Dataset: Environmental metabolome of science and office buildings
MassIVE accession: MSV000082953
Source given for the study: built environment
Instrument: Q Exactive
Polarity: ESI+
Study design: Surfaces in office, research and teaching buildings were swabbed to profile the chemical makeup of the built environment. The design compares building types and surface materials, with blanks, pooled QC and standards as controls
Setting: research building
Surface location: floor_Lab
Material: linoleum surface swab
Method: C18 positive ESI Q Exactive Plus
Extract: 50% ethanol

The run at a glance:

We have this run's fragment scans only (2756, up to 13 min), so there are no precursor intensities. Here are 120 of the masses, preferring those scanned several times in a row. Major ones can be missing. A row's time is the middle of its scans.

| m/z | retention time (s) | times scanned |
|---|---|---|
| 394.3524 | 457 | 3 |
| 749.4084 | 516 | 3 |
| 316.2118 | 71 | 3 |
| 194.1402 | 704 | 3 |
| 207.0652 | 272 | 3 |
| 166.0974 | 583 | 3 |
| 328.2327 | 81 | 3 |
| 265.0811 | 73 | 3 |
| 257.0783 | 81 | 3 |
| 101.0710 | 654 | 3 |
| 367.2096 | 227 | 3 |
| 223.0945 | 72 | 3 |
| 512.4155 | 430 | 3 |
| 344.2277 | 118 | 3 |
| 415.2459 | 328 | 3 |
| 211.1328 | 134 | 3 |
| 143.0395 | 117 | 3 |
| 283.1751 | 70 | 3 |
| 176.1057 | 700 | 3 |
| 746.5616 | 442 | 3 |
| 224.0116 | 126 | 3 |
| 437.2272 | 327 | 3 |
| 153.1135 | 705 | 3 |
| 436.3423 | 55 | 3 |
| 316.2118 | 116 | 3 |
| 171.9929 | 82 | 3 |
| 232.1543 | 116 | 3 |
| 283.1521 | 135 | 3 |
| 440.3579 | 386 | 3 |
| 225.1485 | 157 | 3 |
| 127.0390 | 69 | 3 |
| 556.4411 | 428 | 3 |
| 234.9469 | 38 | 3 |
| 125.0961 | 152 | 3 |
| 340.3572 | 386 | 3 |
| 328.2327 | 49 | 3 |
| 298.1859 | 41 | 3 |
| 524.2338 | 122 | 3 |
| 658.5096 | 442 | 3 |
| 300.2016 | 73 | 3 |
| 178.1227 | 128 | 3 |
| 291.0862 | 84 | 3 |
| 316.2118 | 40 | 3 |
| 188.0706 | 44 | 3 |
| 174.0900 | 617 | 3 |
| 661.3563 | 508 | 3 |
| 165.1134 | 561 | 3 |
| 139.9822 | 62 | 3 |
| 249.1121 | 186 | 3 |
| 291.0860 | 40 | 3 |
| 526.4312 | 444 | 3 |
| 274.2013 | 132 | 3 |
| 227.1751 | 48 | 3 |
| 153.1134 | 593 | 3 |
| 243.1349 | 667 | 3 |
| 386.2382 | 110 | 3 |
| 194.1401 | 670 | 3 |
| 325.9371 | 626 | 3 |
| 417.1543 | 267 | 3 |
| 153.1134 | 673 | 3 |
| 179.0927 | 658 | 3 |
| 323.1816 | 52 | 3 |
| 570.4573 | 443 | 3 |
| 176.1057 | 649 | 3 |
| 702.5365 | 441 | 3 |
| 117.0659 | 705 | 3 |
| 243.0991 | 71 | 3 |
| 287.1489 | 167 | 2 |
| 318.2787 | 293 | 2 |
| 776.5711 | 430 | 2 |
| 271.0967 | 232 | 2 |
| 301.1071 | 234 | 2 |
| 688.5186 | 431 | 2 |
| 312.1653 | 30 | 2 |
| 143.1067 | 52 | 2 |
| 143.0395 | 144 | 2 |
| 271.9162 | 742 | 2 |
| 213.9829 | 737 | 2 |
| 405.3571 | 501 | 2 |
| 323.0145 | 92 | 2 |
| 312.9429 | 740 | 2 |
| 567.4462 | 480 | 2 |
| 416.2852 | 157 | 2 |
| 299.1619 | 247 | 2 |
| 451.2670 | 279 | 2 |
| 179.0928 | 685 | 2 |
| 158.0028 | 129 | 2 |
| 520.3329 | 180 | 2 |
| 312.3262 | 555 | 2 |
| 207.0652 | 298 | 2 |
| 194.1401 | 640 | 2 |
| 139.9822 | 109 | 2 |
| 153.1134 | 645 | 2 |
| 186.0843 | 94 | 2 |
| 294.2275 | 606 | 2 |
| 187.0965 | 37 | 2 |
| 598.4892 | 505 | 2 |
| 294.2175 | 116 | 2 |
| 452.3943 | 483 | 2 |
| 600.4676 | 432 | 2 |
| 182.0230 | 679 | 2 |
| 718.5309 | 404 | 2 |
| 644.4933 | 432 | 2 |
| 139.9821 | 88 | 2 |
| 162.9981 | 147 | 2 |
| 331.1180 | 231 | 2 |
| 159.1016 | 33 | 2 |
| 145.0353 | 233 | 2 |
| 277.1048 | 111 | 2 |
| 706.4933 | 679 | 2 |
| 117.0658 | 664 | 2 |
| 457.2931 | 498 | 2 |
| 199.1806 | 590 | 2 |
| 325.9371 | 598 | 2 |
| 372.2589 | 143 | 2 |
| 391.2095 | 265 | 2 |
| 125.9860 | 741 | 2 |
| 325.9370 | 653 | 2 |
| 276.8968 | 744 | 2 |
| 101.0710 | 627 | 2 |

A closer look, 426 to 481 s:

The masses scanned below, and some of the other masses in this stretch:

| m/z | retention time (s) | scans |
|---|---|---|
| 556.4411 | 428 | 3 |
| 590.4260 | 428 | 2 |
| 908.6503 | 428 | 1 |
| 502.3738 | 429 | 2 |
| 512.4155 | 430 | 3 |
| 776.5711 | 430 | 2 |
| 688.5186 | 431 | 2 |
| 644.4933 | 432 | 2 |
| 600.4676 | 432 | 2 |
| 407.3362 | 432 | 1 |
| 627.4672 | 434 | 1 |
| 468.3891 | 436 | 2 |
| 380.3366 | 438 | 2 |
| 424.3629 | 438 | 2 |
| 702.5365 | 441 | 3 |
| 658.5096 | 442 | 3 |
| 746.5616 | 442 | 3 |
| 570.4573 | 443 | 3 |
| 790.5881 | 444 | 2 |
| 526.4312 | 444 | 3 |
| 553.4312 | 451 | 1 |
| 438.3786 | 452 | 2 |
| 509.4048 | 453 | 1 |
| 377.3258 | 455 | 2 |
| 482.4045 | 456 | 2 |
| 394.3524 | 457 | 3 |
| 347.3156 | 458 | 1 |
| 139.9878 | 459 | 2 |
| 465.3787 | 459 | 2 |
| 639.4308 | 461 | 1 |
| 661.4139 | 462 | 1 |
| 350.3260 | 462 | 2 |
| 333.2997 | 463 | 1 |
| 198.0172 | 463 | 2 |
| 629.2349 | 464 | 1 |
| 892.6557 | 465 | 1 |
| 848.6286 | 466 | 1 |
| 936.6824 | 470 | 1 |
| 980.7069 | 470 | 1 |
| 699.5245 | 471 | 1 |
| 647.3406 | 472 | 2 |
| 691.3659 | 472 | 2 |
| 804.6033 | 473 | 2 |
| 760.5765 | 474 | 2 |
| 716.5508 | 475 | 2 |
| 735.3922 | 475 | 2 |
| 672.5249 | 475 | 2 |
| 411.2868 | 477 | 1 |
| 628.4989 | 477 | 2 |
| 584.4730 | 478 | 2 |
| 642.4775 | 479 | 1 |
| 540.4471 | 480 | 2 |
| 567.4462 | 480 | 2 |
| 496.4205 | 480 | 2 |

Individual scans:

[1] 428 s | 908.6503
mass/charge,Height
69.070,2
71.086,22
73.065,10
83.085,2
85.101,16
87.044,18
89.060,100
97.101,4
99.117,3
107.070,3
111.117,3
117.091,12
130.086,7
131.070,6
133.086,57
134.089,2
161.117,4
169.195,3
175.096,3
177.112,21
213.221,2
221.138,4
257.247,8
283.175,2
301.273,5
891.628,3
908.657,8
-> Likely formula C44H90O17 ([M+NH4]+, ion C44H94NO17+). Class: Organooxygen compounds.
Peak formulas, by exact mass:
- m/z 71.086 C5H11+
- m/z 73.065 C4H9O+
- m/z 85.101 C6H13+
- m/z 87.044 C4H7O2+
- m/z 89.060 C4H9O2+
- m/z 97.101 C7H13+
- m/z 117.091 C6H13O2+
- m/z 131.070 C6H11O3+
- m/z 133.086 C6H13O3+
- m/z 177.112 C8H17O4+
- m/z 221.138 C10H21O5+
- m/z 257.247 C16H33O2+
- m/z 301.273 C18H37O3+
- m/z 908.657 precursor

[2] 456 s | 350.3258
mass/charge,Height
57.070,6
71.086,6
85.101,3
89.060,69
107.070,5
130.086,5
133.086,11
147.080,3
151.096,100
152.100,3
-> [M+NH4]+ of C19H40O4; a weak lead is 2-[2-(2-tridecoxyethoxy)ethoxy]ethanol, CCCCCCCCCCCCCOCCOCCOCCO or something close to it.
Peak formulas, by exact mass:
- m/z 57.070 C4H9+
- m/z 71.086 C5H11+
- m/z 107.070 C4H11O3+
- m/z 151.096 C6H15O4+

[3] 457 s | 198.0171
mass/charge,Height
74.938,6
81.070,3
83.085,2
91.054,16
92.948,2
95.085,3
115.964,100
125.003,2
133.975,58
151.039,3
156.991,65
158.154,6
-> No annotation.

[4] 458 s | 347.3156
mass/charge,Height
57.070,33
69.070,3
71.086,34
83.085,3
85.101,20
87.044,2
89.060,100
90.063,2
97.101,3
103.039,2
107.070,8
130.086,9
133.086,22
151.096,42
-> [M+H]+ of C20H42O4; probably 2-[2-(2-tetradecoxyethoxy)ethoxy]ethanol, CCCCCCCCCCCCCCOCCOCCOCCO or a near isomer.
Peak formulas, by exact mass:
- m/z 57.070 C4H9+
- m/z 71.086 C5H11+
- m/z 85.101 C6H13+
- m/z 107.070 C4H11O3+
- m/z 151.096 C6H15O4+

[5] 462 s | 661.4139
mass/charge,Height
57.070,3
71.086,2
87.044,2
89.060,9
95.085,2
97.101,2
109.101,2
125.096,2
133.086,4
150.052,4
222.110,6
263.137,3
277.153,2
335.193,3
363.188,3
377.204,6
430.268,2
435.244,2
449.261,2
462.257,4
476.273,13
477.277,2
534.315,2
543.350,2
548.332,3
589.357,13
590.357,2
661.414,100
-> Likely formula C33H58N4O8 ([M+Na]+, ion C33H58N4NaO8+). Class: Peptidomimetics. A better scan would help confirm this.
Peak formulas, by exact mass:
- m/z 57.070 C4H9+
- m/z 71.086 C5H11+
- m/z 87.044 C4H7O2+
- m/z 95.085 C7H11+
- m/z 97.101 C7H13+
- m/z 109.101 C8H13+
- m/z 125.096 C8H13O+
- m/z 150.052 C6H9NNaO2+
- m/z 222.110 C10H17NNaO3+
- m/z 263.137 C12H20N2NaO3+
- m/z 277.153 C13H22N2NaO3+
- m/z 377.204 C18H30N2NaO5+
- m/z 430.268 C22H37N3NaO4+
- m/z 435.244 C18H35N4O8+
- m/z 462.257 C22H37N3NaO6+
- m/z 476.273 C23H39N3NaO6+
- m/z 543.350 C28H48N4NaO5+
- m/z 589.357 C29H50N4NaO7+ (loss of C4H8O)
- m/z 661.414 precursor
Ranked candidates for C33H58N4O8 [M+Na]+:
- 13% Sporidesmolide-I, CC(C)CC1N=C(O)C(C(C)C)N=C(O)C(C(C)C)OC(=O)C(CC(C)C)N(C)C(=O)C(C(C)C)N=C(O)C(C(C)C)OC1=O
- 11% CC(C)CC1NC(=O)C(C(C)C)NC(=O)CC(C)COC(=O)C(CC(C)C)N(C)C(=O)C(C(C)C)NC(=O)C(C(C)C)OC1=O
- 76% other

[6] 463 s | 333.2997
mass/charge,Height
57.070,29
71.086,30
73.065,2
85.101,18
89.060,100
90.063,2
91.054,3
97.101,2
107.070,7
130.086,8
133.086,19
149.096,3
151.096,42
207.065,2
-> Appears at about the same time as scan 2, and the two masses fit one molecule, C19H40O4, as [M+NH4]+ there and [M+H]+ here. [M+H]+ of C19H40O4; a weak lead is 2-[2-(2-tridecoxyethoxy)ethoxy]ethanol, CCCCCCCCCCCCCOCCOCCOCCO or something close to it. Class: Organooxygen compounds.
Peak formulas, by exact mass:
- m/z 57.070 C4H9+
- m/z 71.086 C5H11+
- m/z 85.101 C6H13+
- m/z 107.070 C4H11O3+
- m/z 151.096 C6H15O4+

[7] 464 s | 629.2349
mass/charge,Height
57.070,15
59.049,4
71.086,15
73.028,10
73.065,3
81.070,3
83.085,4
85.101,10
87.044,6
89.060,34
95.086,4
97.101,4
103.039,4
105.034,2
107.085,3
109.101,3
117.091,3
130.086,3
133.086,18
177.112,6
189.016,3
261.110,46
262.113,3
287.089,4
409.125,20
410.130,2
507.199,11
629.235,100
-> Likely formula C34H38O10 ([M+Na]+, ion C34H38NaO10+). A better scan would help confirm this.
Peak formulas, by exact mass:
- m/z 57.070 C4H9+
- m/z 59.049 C3H7O+
- m/z 71.086 C5H11+
- m/z 73.028 C3H5O2+
- m/z 73.065 C4H9O+
- m/z 81.070 C6H9+
- m/z 83.085 C6H11+
- m/z 85.101 C6H13+
- m/z 87.044 C4H7O2+
- m/z 95.086 C7H11+
- m/z 97.101 C7H13+
- m/z 103.039 C4H7O3+
- m/z 105.034 C7H5O+
- m/z 107.085 C8H11+
- m/z 109.101 C8H13+
- m/z 117.091 C6H13O2+
- m/z 189.016 C8H6NaO4+
- m/z 261.110 C13H18NaO4+
- m/z 287.089 C14H16NaO5+
- m/z 409.125 C21H22NaO7+
- m/z 507.199 C27H32NaO8+
- m/z 629.235 precursor

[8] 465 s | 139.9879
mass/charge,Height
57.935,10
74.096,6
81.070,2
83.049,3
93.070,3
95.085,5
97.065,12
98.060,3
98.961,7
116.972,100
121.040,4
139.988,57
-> Likely inorganic or metal-containing ion.

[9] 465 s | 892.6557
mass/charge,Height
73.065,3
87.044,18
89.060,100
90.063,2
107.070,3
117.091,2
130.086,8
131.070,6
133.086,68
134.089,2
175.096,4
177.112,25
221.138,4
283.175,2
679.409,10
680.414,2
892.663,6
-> [M+NH4]+ of C44H90O16; a weak lead is CCCCCCCCCCCCCCOCCOCCOCCOCCOCCOCCOCCOCCOCCOCCOCCOCCOCCOCCOCCO or something close to it.
Peak formulas, by exact mass:
- m/z 87.044 C4H7O2+
- m/z 89.060 C4H9O2+
- m/z 131.070 C6H11O3+
- m/z 133.086 C6H13O3+
- m/z 175.096 C8H15O4+
- m/z 177.112 C8H17O4+
- m/z 221.138 C10H21O5+
- m/z 679.409 C30H63O16+
- m/z 892.663 precursor
Ranked candidates for C44H90O16 [M+NH4]+:
- 33% CCCCCCCCCCCCCCOCCOCCOCCOCCOCCOCCOCCOCCOCCOCCOCCOCCOCCOCCOCCO
- 67% other

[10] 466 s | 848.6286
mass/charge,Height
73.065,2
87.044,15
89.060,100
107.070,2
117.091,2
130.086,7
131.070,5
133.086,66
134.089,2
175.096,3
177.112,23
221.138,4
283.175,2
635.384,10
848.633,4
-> Best ion formula, uncertain: C42H90NO15+.
Peak formulas, by exact mass:
- m/z 87.044 C4H7O2+
- m/z 89.060 C4H9O2+
- m/z 131.070 C6H11O3+
- m/z 133.086 C6H13O3+
- m/z 177.112 C8H17O4+
- m/z 221.138 C10H21O5+
- m/z 635.384 C28H59O15+
- m/z 848.633 precursor
Ranked candidates for C42H86O15 [M+NH4]+:
- 46% CCCCCCCCCCCCCCOCCOCCOCCOCCOCCOCCOCCOCCOCCOCCOCCOCCOCCOCCO
- 54% other

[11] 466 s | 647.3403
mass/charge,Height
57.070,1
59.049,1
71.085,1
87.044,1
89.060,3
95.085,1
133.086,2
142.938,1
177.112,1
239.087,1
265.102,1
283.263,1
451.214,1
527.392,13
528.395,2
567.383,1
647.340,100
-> Precursor loses SO3 to 567.383. Fragments with one fitting formula: 133.086 C6H13O3+, 89.060 C4H9O2+, 87.044 C4H7O2+, 71.085 C5H11+, 59.049 C3H7O+, 57.070 C4H9+.

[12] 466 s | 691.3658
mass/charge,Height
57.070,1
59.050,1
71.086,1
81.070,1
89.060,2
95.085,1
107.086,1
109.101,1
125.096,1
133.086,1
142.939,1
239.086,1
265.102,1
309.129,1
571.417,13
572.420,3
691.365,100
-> Fragments with one fitting formula: 133.086 C6H13O3+, 109.101 C8H13+, 89.060 C4H9O2+.

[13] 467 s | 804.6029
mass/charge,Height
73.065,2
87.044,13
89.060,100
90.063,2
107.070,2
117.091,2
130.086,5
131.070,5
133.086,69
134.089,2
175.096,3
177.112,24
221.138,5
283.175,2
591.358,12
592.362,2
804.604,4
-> Best ion formula, uncertain: C40H86NO14+. Class: Organooxygen compounds.
Peak formulas, by exact mass:
- m/z 87.044 C4H7O2+
- m/z 89.060 C4H9O2+
- m/z 131.070 C6H11O3+
- m/z 133.086 C6H13O3+
- m/z 177.112 C8H17O4+
- m/z 221.138 C10H21O5+
- m/z 591.358 C26H55O14+
- m/z 804.604 precursor
Ranked candidates for C40H82O14 [M+NH4]+:
- 42% CCCCCCCCCCCCCCOCCOCCOCCOCCOCCOCCOCCOCCOCCOCCOCCOCCOCCO
- 58% other

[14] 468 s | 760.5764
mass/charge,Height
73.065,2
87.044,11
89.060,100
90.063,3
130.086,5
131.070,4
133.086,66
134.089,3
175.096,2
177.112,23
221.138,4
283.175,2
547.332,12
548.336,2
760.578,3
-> Likely formula C38H78O13 ([M+NH4]+, ion C38H82NO13+). Class: Organooxygen compounds.
Peak formulas, by exact mass:
- m/z 87.044 C4H7O2+
- m/z 89.060 C4H9O2+
- m/z 131.070 C6H11O3+
- m/z 133.086 C6H13O3+
- m/z 177.112 C8H17O4+
- m/z 221.138 C10H21O5+
- m/z 547.332 C24H51O13+
- m/z 760.578 precursor
Ranked candidates for C38H78O13 [M+NH4]+:
- 36% CCCCCCCCCCCCCCOCCOCCOCCOCCOCCOCCOCCOCCOCCOCCOCCOCCO
- 3% CCCCCCCCCCCCC(C)OCCOCCOCCOCCOCCOCCOCCOCCOCCOCCOCCOCCO (in silico)
- 61% other

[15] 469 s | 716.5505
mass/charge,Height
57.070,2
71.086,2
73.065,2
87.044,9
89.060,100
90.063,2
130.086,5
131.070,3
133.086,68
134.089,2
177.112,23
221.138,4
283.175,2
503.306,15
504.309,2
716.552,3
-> Likely formula C36H74O12 ([M+NH4]+, ion C36H78NO12+). Class: Organooxygen compounds.
Peak formulas, by exact mass:
- m/z 87.044 C4H7O2+
- m/z 89.060 C4H9O2+
- m/z 133.086 C6H13O3+
- m/z 177.112 C8H17O4+
- m/z 221.138 C10H21O5+
- m/z 503.306 C22H47O12+
- m/z 716.552 precursor
Ranked candidates for C36H74O12 [M+NH4]+:
- 46% CCCCCCCCCCCCCCOCCOCCOCCOCCOCCOCCOCCOCCOCCOCCOCCO
- 54% other

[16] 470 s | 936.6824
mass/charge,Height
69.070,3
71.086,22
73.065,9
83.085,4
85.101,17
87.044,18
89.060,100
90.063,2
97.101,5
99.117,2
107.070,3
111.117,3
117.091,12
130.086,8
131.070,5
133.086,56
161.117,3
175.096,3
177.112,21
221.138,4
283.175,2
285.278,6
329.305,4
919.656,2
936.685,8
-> [M+NH4]+ of C46H94O17; a weak lead is CCCCCCCCCCCCCCOCCOCCOCCOCCOCCOCCOCCOCCOCCOCCOCCOCCOCCOCCOCCOCCO or something close to it. Class: Organooxygen compounds.
Peak formulas, by exact mass:
- m/z 71.086 C5H11+
- m/z 73.065 C4H9O+
- m/z 85.101 C6H13+
- m/z 87.044 C4H7O2+
- m/z 89.060 C4H9O2+
- m/z 97.101 C7H13+
- m/z 117.091 C6H13O2+
- m/z 131.070 C6H11O3+
- m/z 133.086 C6H13O3+
- m/z 177.112 C8H17O4+
- m/z 221.138 C10H21O5+
- m/z 285.278 C18H37O2+
- m/z 936.685 precursor
Ranked candidates for C46H94O17 [M+NH4]+:
- 41% CCCCCCCCCCCCCCOCCOCCOCCOCCOCCOCCOCCOCCOCCOCCOCCOCCOCCOCCOCCOCCO
- 59% other

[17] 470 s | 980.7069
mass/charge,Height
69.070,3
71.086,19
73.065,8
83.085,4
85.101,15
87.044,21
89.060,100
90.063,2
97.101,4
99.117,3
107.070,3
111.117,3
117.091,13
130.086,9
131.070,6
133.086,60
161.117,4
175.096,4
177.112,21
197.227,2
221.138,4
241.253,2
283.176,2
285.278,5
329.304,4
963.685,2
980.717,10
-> [M+NH4]+ of C48H98O18; a weak lead is CCCCCCCCCCCCCCOCCOCCOCCOCCOCCOCCOCCOCCOCCOCCOCCOCCOCCOCCOCCOCCOCCO or something close to it.
Peak formulas, by exact mass:
- m/z 71.086 C5H11+
- m/z 73.065 C4H9O+
- m/z 83.085 C6H11+
- m/z 85.101 C6H13+
- m/z 87.044 C4H7O2+
- m/z 89.060 C4H9O2+
- m/z 117.091 C6H13O2+
- m/z 131.070 C6H11O3+
- m/z 133.086 C6H13O3+
- m/z 161.117 C8H17O3+
- m/z 177.112 C8H17O4+
- m/z 221.138 C10H21O5+
- m/z 285.278 C18H37O2+
- m/z 329.304 C20H41O3+
- m/z 980.717 precursor
Ranked candidates for C48H98O18 [M+NH4]+:
- 30% CCCCCCCCCCCCCCOCCOCCOCCOCCOCCOCCOCCOCCOCCOCCOCCOCCOCCOCCOCCOCCOCCO
- 70% other

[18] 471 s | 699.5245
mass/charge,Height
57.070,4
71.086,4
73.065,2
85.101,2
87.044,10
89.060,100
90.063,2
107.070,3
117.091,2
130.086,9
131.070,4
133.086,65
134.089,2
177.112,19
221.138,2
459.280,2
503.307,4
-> Elutes with scan 15, and together they fit one molecule, C36H74O12, as [M+NH4]+ there and [M+H]+ here. [M+H]+ of C36H74O12; a weak lead is CCCCCCCCCCCCCCOCCOCCOCCOCCOCCOCCOCCOCCOCCOCCOCCO or something close to it. Class: Organooxygen compounds.
Peak formulas, by exact mass:
- m/z 87.044 C4H7O2+
- m/z 89.060 C4H9O2+
- m/z 133.086 C6H13O3+
- m/z 177.112 C8H17O4+

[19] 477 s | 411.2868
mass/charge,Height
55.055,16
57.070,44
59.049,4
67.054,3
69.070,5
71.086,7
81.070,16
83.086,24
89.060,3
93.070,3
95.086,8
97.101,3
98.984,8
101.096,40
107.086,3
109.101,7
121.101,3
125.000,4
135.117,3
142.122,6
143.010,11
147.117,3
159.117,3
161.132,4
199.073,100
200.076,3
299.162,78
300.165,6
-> Composition C25H40NaO3+; not identified further. Another ion of the same compound would help confirm this.
Peak formulas, by exact mass:
- m/z 55.055 C4H7+
- m/z 57.070 C4H9+
- m/z 59.049 C3H7O+
- m/z 69.070 C5H9+
- m/z 71.086 C5H11+
- m/z 81.070 C6H9+
- m/z 83.086 C6H11+
- m/z 95.086 C7H11+
- m/z 101.096 C6H13O+
- m/z 109.101 C8H13+
- m/z 143.010 C7H4NaO2+
- m/z 199.073 C11H12NaO2+
- m/z 299.162 C17H24NaO3+

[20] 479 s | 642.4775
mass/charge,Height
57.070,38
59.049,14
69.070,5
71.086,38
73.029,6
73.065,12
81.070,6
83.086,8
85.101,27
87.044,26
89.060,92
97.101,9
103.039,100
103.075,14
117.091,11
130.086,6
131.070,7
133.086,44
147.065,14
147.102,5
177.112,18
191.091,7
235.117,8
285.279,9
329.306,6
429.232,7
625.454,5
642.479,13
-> Composition C32H68NO11+; not identified further. Class: Carboxylic acids and derivatives.
Peak formulas, by exact mass:
- m/z 57.070 C4H9+
- m/z 59.049 C3H7O+
- m/z 69.070 C5H9+
- m/z 71.086 C5H11+
- m/z 73.029 C3H5O2+
- m/z 73.065 C4H9O+
- m/z 81.070 C6H9+
- m/z 83.086 C6H11+
- m/z 85.101 C6H13+
- m/z 87.044 C4H7O2+
- m/z 89.060 C4H9O2+
- m/z 97.101 C7H13+
- m/z 103.039 C4H7O3+
- m/z 103.075 C5H11O2+
- m/z 117.091 C6H13O2+
- m/z 131.070 C6H11O3+
- m/z 133.086 C6H13O3+
- m/z 147.065 C6H11O4+
- m/z 147.102 C7H15O3+
- m/z 177.112 C8H17O4+
- m/z 191.091 C8H15O5+
- m/z 235.117 C10H19O6+
- m/z 285.279 C18H37O2+
- m/z 329.306 C20H41O3+
- m/z 429.232 C18H37O11+
- m/z 625.454 C32H65O11+ (loss of NH3)
- m/z 642.479 precursor

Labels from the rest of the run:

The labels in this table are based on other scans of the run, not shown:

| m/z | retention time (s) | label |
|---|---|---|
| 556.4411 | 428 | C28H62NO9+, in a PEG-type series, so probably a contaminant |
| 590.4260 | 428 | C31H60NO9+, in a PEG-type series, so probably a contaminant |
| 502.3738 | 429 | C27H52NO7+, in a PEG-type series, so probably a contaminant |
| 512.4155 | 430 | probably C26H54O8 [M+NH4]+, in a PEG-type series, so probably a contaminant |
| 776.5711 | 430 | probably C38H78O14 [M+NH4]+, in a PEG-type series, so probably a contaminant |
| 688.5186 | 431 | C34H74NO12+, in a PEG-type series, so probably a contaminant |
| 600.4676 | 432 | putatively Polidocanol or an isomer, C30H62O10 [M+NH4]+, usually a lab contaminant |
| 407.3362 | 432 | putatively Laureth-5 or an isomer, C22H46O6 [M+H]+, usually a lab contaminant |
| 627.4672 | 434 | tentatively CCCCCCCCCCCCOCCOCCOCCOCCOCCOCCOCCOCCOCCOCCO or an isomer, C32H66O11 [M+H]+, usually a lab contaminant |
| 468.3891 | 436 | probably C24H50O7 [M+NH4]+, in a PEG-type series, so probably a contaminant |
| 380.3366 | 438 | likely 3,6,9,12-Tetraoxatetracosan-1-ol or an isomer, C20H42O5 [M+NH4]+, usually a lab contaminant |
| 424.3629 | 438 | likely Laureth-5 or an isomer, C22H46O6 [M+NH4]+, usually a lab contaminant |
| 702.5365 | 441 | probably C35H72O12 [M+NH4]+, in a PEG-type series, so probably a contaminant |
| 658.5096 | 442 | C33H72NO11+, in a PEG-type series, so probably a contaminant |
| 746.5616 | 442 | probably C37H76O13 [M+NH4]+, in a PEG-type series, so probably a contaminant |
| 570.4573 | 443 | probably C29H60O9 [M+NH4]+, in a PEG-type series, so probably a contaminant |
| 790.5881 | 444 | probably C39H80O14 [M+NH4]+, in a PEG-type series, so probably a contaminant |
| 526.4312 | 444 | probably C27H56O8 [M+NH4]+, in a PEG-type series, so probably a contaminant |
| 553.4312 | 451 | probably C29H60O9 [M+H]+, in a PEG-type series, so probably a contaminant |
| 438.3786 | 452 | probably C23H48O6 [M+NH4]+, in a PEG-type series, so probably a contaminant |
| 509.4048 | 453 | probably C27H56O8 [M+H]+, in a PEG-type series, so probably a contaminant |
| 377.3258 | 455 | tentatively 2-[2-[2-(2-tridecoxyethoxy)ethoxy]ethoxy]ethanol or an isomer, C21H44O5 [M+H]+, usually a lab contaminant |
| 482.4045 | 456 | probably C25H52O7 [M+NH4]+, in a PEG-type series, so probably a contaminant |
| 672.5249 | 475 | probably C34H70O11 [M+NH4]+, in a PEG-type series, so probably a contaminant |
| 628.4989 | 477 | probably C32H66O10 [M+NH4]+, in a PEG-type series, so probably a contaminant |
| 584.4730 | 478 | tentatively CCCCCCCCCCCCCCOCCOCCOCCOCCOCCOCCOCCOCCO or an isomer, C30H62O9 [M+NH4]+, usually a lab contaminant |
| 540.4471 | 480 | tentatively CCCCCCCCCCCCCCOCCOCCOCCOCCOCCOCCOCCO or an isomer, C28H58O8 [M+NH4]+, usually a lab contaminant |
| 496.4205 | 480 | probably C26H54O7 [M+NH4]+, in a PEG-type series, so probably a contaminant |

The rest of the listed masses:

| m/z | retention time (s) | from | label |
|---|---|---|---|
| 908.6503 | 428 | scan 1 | probably C44H90O17 [M+NH4]+, in a PEG-type series, so probably a contaminant |
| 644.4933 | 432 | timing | probably [M+NH4]+ of the molecule that gives 627.4672 (tentatively CCCCCCCCCCCCOCCOCCOCCOCCOCCOCCOCCOCCOCCOCCO or an isomer), usually a lab contaminant |
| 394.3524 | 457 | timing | probably [M+NH4]+ of the molecule that gives 377.3258 (C21H44O5), usually a lab contaminant |
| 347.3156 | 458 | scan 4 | likely 2-[2-(2-tetradecoxyethoxy)ethoxy]ethanol or an isomer, C20H42O4 [M+H]+, usually a lab contaminant |
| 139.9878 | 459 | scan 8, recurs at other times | probably an inorganic or metal-containing ion (perhaps background, or a peak's tail) |
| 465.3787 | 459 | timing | probably [M+H]+ of the molecule that gives 482.4045 (C25H52O7), in a PEG-type series, so probably a contaminant |
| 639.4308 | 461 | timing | probably [M+H]+ of the molecule that gives 661.4139 (C33H58N4O8) |
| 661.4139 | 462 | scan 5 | probably C33H58N4O8 [M+Na]+ |
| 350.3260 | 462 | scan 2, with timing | probably [M+NH4]+ of the molecule that gives 333.2997 (tentatively 2-[2-(2-tridecoxyethoxy)ethoxy]ethanol or an isomer), usually a lab contaminant |
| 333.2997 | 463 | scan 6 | tentatively 2-[2-(2-tridecoxyethoxy)ethoxy]ethanol or an isomer, C19H40O4 [M+H]+, usually a lab contaminant |
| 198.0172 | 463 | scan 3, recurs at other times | unassigned (perhaps background, or a peak's tail) |
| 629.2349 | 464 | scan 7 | probably C34H38O10 [M+Na]+ |
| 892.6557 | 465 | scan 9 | tentatively CCCCCCCCCCCCCCOCCOCCOCCOCCOCCOCCOCCOCCOCCOCCOCCOCCOCCOCCOCCO or an isomer, C44H90O16 [M+NH4]+, usually a lab contaminant |
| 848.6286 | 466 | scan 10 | tentatively C42H90NO15+, in a PEG-type series, so probably a contaminant |
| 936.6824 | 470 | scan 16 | tentatively CCCCCCCCCCCCCCOCCOCCOCCOCCOCCOCCOCCOCCOCCOCCOCCOCCOCCOCCOCCOCCO or an isomer, C46H94O17 [M+NH4]+, usually a lab contaminant |
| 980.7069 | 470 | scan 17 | tentatively CCCCCCCCCCCCCCOCCOCCOCCOCCOCCOCCOCCOCCOCCOCCOCCOCCOCCOCCOCCOCCOCCO or an isomer, C48H98O18 [M+NH4]+, usually a lab contaminant |
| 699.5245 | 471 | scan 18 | tentatively CCCCCCCCCCCCCCOCCOCCOCCOCCOCCOCCOCCOCCOCCOCCOCCO or an isomer, C36H74O12 [M+H]+, usually a lab contaminant |
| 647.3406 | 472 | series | likely a PEG-type polymer or detergent, one of a series with steps of C2H4O |
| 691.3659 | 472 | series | likely a PEG-type polymer or detergent, one of a series with steps of C2H4O |
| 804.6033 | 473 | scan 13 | tentatively C40H86NO14+, in a PEG-type series, so probably a contaminant |
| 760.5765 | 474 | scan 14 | probably C38H78O13 [M+NH4]+, in a PEG-type series, so probably a contaminant |
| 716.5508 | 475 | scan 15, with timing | probably [M+NH4]+ of the molecule that gives 699.5245 (C36H74O12), usually a lab contaminant |
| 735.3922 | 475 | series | likely a PEG-type polymer or detergent, one of a series with steps of C2H4O |
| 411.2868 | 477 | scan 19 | probably C25H40NaO3+ |
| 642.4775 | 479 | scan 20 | C32H68NO11+, in a PEG-type series, so probably a contaminant |
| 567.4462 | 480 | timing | probably [M+H]+ of the molecule that gives 584.4730 (tentatively CCCCCCCCCCCCCCOCCOCCOCCOCCOCCOCCOCCOCCO or an isomer), usually a lab contaminant |

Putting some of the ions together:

- At 434 s, 2 masses probably come from one molecule, tentatively CCCCCCCCCCCCOCCOCCOCCOCCOCCOCCOCCOCCOCCOCCO or an isomer (C32H66O11), usually a lab contaminant: 627.4672 [M+H]+ and 644.4933 [M+NH4]+.
- At 455 s, 2 masses probably come from one molecule, tentatively 2-[2-[2-(2-tridecoxyethoxy)ethoxy]ethoxy]ethanol or an isomer (C21H44O5), usually a lab contaminant: 377.3258 [M+H]+ and 394.3524 [M+NH4]+.
- At 456 s, 2 masses probably come from one molecule, C25H52O7, in a PEG-type series, so probably a contaminant: 482.4045 [M+NH4]+ and 465.3787 [M+H]+.
- At 462 s, 2 masses probably come from one molecule, C33H58N4O8: 661.4139 [M+Na]+ and 639.4308 [M+H]+.
- At 463 s, 2 masses probably come from one molecule, tentatively 2-[2-(2-tridecoxyethoxy)ethoxy]ethanol or an isomer (C19H40O4), usually a lab contaminant: 333.2997 [M+H]+ and 350.3260 [M+NH4]+.
- At 471 s, 2 masses probably come from one molecule, tentatively CCCCCCCCCCCCCCOCCOCCOCCOCCOCCOCCOCCOCCOCCOCCOCCO or an isomer (C36H74O12), usually a lab contaminant: 699.5245 [M+H]+ and 716.5508 [M+NH4]+.
- At 478 s, 2 masses probably come from one molecule, tentatively CCCCCCCCCCCCCCOCCOCCOCCOCCOCCOCCOCCOCCO or an isomer (C30H62O9), usually a lab contaminant: 584.4730 [M+NH4]+ and 567.4462 [M+H]+.